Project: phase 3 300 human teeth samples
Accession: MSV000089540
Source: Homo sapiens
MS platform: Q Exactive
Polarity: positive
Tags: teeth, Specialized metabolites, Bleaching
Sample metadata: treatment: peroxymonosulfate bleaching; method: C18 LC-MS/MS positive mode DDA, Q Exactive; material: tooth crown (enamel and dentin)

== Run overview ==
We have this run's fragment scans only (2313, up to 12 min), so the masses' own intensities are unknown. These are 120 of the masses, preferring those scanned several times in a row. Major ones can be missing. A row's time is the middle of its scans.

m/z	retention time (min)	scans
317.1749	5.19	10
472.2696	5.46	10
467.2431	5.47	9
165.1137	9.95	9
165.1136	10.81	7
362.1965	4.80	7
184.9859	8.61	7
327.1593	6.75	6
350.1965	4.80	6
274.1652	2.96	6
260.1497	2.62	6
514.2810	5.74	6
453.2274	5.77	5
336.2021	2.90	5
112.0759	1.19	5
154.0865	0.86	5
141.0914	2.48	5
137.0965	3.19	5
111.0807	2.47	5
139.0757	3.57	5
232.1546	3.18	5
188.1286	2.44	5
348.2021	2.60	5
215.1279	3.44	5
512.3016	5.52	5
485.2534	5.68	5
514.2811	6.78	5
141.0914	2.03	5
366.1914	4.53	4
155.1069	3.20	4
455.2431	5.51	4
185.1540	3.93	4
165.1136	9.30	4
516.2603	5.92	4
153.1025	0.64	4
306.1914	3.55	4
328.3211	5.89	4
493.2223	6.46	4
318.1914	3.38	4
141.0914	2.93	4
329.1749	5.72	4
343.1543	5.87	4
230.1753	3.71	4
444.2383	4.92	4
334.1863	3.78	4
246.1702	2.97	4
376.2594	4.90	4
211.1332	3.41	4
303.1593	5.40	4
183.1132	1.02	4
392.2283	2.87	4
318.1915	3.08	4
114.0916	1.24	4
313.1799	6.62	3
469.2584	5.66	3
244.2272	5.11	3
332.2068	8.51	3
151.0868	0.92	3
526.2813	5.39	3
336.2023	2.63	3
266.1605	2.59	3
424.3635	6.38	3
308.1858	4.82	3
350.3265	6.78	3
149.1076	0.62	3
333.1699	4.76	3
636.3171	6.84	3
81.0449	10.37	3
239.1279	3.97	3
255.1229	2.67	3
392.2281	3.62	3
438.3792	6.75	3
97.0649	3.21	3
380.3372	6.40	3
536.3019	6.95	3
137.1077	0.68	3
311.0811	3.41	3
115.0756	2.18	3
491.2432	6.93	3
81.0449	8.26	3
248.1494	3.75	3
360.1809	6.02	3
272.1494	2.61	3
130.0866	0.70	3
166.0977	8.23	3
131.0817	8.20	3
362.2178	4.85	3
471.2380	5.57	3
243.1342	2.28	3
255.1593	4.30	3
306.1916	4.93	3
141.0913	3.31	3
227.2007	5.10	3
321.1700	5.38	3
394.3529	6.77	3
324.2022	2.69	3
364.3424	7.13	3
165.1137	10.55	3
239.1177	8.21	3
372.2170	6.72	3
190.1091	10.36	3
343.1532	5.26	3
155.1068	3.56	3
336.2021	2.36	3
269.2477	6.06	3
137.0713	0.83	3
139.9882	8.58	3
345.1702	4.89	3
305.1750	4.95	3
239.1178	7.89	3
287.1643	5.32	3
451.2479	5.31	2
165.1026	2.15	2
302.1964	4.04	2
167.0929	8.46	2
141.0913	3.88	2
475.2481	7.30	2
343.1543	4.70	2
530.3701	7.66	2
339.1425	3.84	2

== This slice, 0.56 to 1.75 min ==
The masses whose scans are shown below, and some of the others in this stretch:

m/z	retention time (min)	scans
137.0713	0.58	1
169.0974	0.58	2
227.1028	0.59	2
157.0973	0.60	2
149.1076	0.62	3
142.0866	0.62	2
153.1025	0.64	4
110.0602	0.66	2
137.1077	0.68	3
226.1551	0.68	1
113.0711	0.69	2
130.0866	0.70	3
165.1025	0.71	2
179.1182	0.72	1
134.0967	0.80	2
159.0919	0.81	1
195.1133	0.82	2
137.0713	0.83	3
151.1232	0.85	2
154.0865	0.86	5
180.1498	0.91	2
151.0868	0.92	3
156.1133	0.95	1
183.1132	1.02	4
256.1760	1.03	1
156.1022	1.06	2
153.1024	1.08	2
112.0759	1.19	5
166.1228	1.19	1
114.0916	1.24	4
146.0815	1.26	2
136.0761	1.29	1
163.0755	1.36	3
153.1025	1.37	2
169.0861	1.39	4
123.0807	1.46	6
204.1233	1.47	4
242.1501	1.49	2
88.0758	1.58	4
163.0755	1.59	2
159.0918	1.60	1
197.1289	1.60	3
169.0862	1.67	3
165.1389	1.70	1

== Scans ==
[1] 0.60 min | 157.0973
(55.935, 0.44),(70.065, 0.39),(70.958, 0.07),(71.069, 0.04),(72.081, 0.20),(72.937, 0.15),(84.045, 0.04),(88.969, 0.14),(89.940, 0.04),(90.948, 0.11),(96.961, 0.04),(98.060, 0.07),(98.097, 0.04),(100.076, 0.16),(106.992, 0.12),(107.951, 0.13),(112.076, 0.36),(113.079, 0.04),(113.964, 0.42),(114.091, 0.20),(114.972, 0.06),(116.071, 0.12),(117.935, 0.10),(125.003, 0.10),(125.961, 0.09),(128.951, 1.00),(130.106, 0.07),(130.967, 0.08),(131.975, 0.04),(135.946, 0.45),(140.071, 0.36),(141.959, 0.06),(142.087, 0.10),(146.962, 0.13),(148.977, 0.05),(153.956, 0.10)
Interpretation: Ion C7H13N2O2+, likely [M+H]+ of C7H12N2O2; structure open. Some main peaks are unassigned, so the spectrum may be mixed.

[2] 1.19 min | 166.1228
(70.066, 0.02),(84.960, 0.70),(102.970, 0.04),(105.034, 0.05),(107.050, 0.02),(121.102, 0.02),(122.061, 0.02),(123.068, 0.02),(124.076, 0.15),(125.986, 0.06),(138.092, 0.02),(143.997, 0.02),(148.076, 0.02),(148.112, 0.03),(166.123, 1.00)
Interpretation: Tentative composition C10H16NO+.

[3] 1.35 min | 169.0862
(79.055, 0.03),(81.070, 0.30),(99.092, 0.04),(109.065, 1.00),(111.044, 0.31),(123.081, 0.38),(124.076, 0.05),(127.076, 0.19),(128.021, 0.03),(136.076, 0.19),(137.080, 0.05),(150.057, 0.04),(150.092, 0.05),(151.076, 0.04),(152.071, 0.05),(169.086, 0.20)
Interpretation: The ion is C9H13O3+. Estimated probability 1.00.
Peak assignments:
81.070: C6H9+ (C3H4O3 lost)
109.065: C7H9O+ (C2H4O2 lost)
111.044: C6H7O2+ (C3H6O lost)
127.076: C7H11O2+ (C2H2O lost)
169.086: C9H13O3+ precursor

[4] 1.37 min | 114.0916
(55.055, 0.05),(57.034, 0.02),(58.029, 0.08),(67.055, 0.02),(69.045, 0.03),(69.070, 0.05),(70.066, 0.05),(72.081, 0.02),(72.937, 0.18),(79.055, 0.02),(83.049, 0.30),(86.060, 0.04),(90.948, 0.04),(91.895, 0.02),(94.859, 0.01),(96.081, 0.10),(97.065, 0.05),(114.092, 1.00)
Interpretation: The ion is C6H12NO+. May be an in-source fragment. Estimated probability 1.00.
Peak assignments:
55.055: C4H7+ (C2H5NO lost)
57.034: C3H5O+ (C3H7N lost)
58.029: C2H4NO+ (C4H8 lost)
67.055: C5H7+ (CH5NO lost)
69.070: C5H9+ (CH3NO lost)
70.066: C4H8N+ (C2H4O lost)
72.081: C4H10N+ (C2H2O lost)
79.055: C6H7+ (H2O + NH3 lost)
83.049: C5H7O+ (CH5N lost)
86.060: C4H8NO+ (C2H4 lost)
96.081: C6H10N+ (H2O lost)
97.065: C6H9O+ (NH3 lost)
114.092: C6H12NO+ precursor

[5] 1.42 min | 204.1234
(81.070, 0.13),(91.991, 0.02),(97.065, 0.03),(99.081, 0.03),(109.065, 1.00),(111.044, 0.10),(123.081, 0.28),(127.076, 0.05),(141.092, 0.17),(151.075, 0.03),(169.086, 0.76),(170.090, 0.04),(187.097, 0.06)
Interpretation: The ion is C9H18NO4+. Estimated probability 1.00.
Peak assignments:
81.070: C6H9+
109.065: C7H9O+
111.044: C6H7O2+
127.076: C7H11O2+ (C2H7NO2 lost)
141.092: C8H13O2+ (CH5NO2 lost)
169.086: C9H13O3+ (H2O + NH3 lost)
187.097: C9H15O4+ (NH3 lost)

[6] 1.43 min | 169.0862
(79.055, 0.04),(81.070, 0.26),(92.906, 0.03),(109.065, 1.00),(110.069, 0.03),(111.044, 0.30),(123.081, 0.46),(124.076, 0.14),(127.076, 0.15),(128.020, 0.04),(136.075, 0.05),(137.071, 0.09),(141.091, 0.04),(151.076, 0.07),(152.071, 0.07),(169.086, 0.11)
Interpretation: The ion is C9H13O3+. Estimated probability 1.00.
Peak assignments:
81.070: C6H9+ (C3H4O3 lost)
109.065: C7H9O+ (C2H4O2 lost)
111.044: C6H7O2+ (C3H6O lost)
127.076: C7H11O2+ (C2H2O lost)
151.076: C9H11O2+ (H2O lost)
169.086: C9H13O3+ precursor

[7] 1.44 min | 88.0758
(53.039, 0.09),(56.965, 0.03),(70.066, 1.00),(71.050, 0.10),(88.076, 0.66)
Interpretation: Ion C4H10NO+, likely [M+H]+ of C4H9NO; structure open. Estimated probability 0.96.
Peak assignments:
53.039: C4H5+ (H2O + NH3 lost)
70.066: C4H8N+ (H2O lost)
71.050: C4H7O+ (NH3 lost)
88.076: C4H10NO+ precursor
Chance of each structure for C4H9NO [M+H]+:
3-iminobutan-2-ol, CC(=N)C(C)O: 0.12
4-iminobutan-2-ol, CC(O)CC=N: 0.08
4-iminobutan-1-ol, N=CCCCO: 0.05
something else: 0.75

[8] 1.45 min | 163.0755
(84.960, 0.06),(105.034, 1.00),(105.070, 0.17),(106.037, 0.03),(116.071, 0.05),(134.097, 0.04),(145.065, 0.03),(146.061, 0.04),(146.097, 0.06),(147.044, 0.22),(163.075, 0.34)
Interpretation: The ion is C10H11O2+. Estimated probability 1.00.
Peak assignments:
105.034: C7H5O+ (C3H6O lost)
105.070: C8H9+ (C2H2O2 lost)
147.044: C9H7O2+ (CH4 lost)
163.075: C10H11O2+ precursor

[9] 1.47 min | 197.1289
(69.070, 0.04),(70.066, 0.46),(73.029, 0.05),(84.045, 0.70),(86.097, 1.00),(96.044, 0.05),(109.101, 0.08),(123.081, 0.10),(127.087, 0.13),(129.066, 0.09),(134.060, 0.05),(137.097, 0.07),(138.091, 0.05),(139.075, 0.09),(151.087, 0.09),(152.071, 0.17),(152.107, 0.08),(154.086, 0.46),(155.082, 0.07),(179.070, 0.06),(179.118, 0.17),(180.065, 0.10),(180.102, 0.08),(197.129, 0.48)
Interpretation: The ion is C10H17N2O2+. Estimated probability 0.99.
Peak assignments:
69.070: C5H9+
70.066: C4H8N+
73.029: C3H5O2+
84.045: C4H6NO+
86.097: C5H12N+
96.044: C5H6NO+
109.101: C8H13+ (C2H4N2O2 lost)
127.087: C6H11N2O+ (C4H6O lost)
129.066: C5H9N2O2+ (C5H8 lost)
134.060: C8H8NO+
137.097: C9H13O+ (CH4N2O lost)
138.091: C8H12NO+ (C2H5NO lost)
139.075: C8H11O2+ (C2H6N2 lost)
151.087: C8H11N2O+ (C2H6O lost)
152.071: C8H10NO2+ (C2H7N lost)
152.107: C9H14NO+ (CH3NO lost)
154.086: C8H12NO2+ (C2H5N lost)
155.082: C7H11N2O2+ (C3H6 lost)
179.118: C10H15N2O+ (H2O lost)
180.102: C10H14NO2+ (NH3 lost)
197.129: C10H17N2O2+ precursor

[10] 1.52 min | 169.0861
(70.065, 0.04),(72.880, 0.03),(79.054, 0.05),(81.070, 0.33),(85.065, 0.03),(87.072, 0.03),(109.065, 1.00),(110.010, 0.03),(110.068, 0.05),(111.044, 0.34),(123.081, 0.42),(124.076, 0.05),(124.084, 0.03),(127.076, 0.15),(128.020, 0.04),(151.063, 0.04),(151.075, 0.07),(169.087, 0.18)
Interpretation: The ion is C9H13O3+. Estimated probability 1.00.
Peak assignments:
79.054: C6H7+ (C3H6O3 lost)
81.070: C6H9+ (C3H4O3 lost)
109.065: C7H9O+ (C2H4O2 lost)
111.044: C6H7O2+ (C3H6O lost)
127.076: C7H11O2+ (C2H2O lost)
151.075: C9H11O2+ (H2O lost)
169.087: C9H13O3+ precursor

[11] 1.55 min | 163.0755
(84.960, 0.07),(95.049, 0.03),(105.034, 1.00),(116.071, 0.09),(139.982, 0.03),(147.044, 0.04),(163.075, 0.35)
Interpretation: The ion is C10H11O2+. Estimated probability 1.00.
Peak assignments:
105.034: C7H5O+ (C3H6O lost)
163.075: C10H11O2+ precursor
Chance of each structure for C10H10O2 [M+H]+:
Benzoylacetone, CC(=O)CC(=O)c1ccccc1: 0.48
Allyl benzoate, C=CCOC(=O)c1ccccc1: 0.10
something else: 0.42

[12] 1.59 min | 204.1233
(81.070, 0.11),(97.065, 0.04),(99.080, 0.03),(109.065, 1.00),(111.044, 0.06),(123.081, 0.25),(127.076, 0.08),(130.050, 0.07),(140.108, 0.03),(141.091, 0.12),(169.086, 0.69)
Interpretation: The ion is C9H18NO4+. Estimated probability 1.00.
Peak assignments:
81.070: C6H9+
97.065: C6H9O+
109.065: C7H9O+
111.044: C6H7O2+
127.076: C7H11O2+ (C2H7NO2 lost)
141.091: C8H13O2+ (CH5NO2 lost)
169.086: C9H13O3+ (H2O + NH3 lost)

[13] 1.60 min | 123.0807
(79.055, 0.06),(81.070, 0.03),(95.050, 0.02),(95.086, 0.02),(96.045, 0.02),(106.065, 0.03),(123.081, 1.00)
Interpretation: The ion is C8H11O+. Estimated probability 0.97.
Peak assignments:
79.055: C6H7+ (C2H4O lost)
81.070: C6H9+ (C2H2O lost)
95.050: C6H7O+ (C2H4 lost)
95.086: C7H11+ (CO lost)
Chance of each structure for C8H10O [M+H]+:
bicyclo[4.1.0]hept-2-ene-7-carbaldehyde, O=CC1C2C=CCCC12: 0.04
3-ethynoxycyclohexene, C#COC1C=CCCC1: 0.04
3-ethylidenehex-4-yn-2-one, CC#CC(=CC)C(C)=O: 0.03
something else: 0.89

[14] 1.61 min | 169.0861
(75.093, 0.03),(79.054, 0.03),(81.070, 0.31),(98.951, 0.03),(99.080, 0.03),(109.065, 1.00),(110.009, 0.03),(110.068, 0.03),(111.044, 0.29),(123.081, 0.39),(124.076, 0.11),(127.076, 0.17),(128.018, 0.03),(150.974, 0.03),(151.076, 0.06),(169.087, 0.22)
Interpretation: The ion is C9H13O3+. Estimated probability 1.00.
Peak assignments:
81.070: C6H9+ (C3H4O3 lost)
109.065: C7H9O+ (C2H4O2 lost)
111.044: C6H7O2+ (C3H6O lost)
127.076: C7H11O2+ (C2H2O lost)
151.076: C9H11O2+ (H2O lost)
169.087: C9H13O3+ precursor

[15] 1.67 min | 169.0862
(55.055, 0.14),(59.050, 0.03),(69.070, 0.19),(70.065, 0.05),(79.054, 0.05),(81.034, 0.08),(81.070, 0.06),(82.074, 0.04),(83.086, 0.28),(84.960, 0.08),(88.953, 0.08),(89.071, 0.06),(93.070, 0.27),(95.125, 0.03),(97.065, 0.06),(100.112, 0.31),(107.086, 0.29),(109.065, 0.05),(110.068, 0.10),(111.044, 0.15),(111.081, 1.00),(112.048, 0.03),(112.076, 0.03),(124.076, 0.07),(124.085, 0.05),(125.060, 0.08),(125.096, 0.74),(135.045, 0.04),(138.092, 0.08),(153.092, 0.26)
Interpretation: The ion is C9H13O3+. Estimated probability 1.00.
Peak assignments:
55.055: C4H7+
69.070: C5H9+
79.054: C6H7+ (C3H6O3 lost)
81.034: C5H5O+ (C4H8O2 lost)
81.070: C6H9+ (C3H4O3 lost)
83.086: C6H11+ (C3H2O3 lost)
93.070: C7H9+ (C2H4O3 lost)
97.065: C6H9O+ (C3H4O2 lost)
107.086: C8H11+ (CH2O3 lost)
109.065: C7H9O+ (C2H4O2 lost)
111.044: C6H7O2+ (C3H6O lost)
111.081: C7H11O+ (C2H2O2 lost)
125.060: C7H9O2+ (C2H4O lost)
125.096: C8H13O+ (CO2 lost)

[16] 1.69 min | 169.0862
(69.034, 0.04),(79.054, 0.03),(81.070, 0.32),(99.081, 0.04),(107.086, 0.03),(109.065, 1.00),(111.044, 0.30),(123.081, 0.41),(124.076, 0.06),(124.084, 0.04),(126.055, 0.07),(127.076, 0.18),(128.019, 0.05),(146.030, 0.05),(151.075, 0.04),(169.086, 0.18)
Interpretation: The ion is C9H13O3+. Estimated probability 1.00.
Peak assignments:
69.034: C4H5O+
81.070: C6H9+ (C3H4O3 lost)
99.081: C6H11O+ (C3H2O2 lost)
109.065: C7H9O+ (C2H4O2 lost)
111.044: C6H7O2+ (C3H6O lost)
127.076: C7H11O2+ (C2H2O lost)
169.086: C9H13O3+ precursor

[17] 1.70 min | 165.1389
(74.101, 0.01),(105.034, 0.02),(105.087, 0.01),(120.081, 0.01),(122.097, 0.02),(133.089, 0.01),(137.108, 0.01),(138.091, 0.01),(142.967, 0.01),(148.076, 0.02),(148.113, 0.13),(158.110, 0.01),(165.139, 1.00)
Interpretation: The ion is C10H17N2+. Estimated probability 1.00.
Peak assignments:
120.081: C8H10N+ (C2H7N lost)
122.097: C8H12N+ (C2H5N lost)
137.108: C8H13N2+ (C2H4 lost)
148.113: C10H14N+ (NH3 lost)
165.139: C10H17N2+ precursor

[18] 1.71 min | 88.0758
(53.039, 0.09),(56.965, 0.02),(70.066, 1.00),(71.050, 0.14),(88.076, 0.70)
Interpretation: Ion C4H10NO+, likely [M+H]+ of C4H9NO; structure open. Estimated probability 0.95.
Peak assignments:
53.039: C4H5+ (H2O + NH3 lost)
70.066: C4H8N+ (H2O lost)
71.050: C4H7O+ (NH3 lost)
88.076: C4H10NO+ precursor
Chance of each structure for C4H9NO [M+H]+:
3-iminobutan-2-ol, CC(=N)C(C)O: 0.06
4-iminobutan-2-ol, CC(O)CC=N: 0.06
4-iminobutan-1-ol, N=CCCCO: 0.05
something else: 0.83

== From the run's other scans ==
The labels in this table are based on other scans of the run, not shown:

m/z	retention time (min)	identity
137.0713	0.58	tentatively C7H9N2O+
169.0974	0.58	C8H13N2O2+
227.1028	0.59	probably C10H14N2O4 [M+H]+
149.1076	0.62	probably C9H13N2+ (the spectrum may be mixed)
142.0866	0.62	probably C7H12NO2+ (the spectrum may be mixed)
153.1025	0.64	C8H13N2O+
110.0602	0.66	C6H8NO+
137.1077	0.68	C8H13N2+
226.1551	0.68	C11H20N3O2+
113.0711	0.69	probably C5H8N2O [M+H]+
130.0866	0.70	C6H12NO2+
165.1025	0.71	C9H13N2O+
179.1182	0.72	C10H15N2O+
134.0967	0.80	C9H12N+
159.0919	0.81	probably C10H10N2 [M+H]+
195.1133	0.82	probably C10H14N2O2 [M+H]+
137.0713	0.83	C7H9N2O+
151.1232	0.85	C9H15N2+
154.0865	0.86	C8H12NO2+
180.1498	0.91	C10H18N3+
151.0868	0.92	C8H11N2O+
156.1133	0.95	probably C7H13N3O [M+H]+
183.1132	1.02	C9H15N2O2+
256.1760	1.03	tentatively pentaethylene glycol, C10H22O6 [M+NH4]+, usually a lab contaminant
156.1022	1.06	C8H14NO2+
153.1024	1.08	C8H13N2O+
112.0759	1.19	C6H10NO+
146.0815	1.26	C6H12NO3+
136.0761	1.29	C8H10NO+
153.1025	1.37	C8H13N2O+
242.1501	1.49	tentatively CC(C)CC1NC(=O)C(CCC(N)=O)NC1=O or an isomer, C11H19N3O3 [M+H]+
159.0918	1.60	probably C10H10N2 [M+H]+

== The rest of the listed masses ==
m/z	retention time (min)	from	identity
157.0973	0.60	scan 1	probably C7H12N2O2 [M+H]+ (the spectrum may be mixed)
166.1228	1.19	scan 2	tentatively C10H16NO+
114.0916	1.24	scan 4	C6H12NO+
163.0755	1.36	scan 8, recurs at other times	C10H11O2+ (perhaps background, or a peak's tail)
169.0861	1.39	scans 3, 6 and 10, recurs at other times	C9H13O3+ (perhaps background, or a peak's tail)
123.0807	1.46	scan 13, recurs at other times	C8H11O+ (perhaps background, or a peak's tail)
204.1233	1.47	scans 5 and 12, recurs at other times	C9H18NO4+ (perhaps background, or a peak's tail)
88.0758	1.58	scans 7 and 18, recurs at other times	probably C4H9NO [M+H]+ (perhaps background, or a peak's tail)
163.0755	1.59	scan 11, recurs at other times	C10H11O2+ (perhaps background, or a peak's tail)
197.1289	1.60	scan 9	C10H17N2O2+
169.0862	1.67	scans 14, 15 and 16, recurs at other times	C9H13O3+ (perhaps background, or a peak's tail)
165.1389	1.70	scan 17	C10H17N2+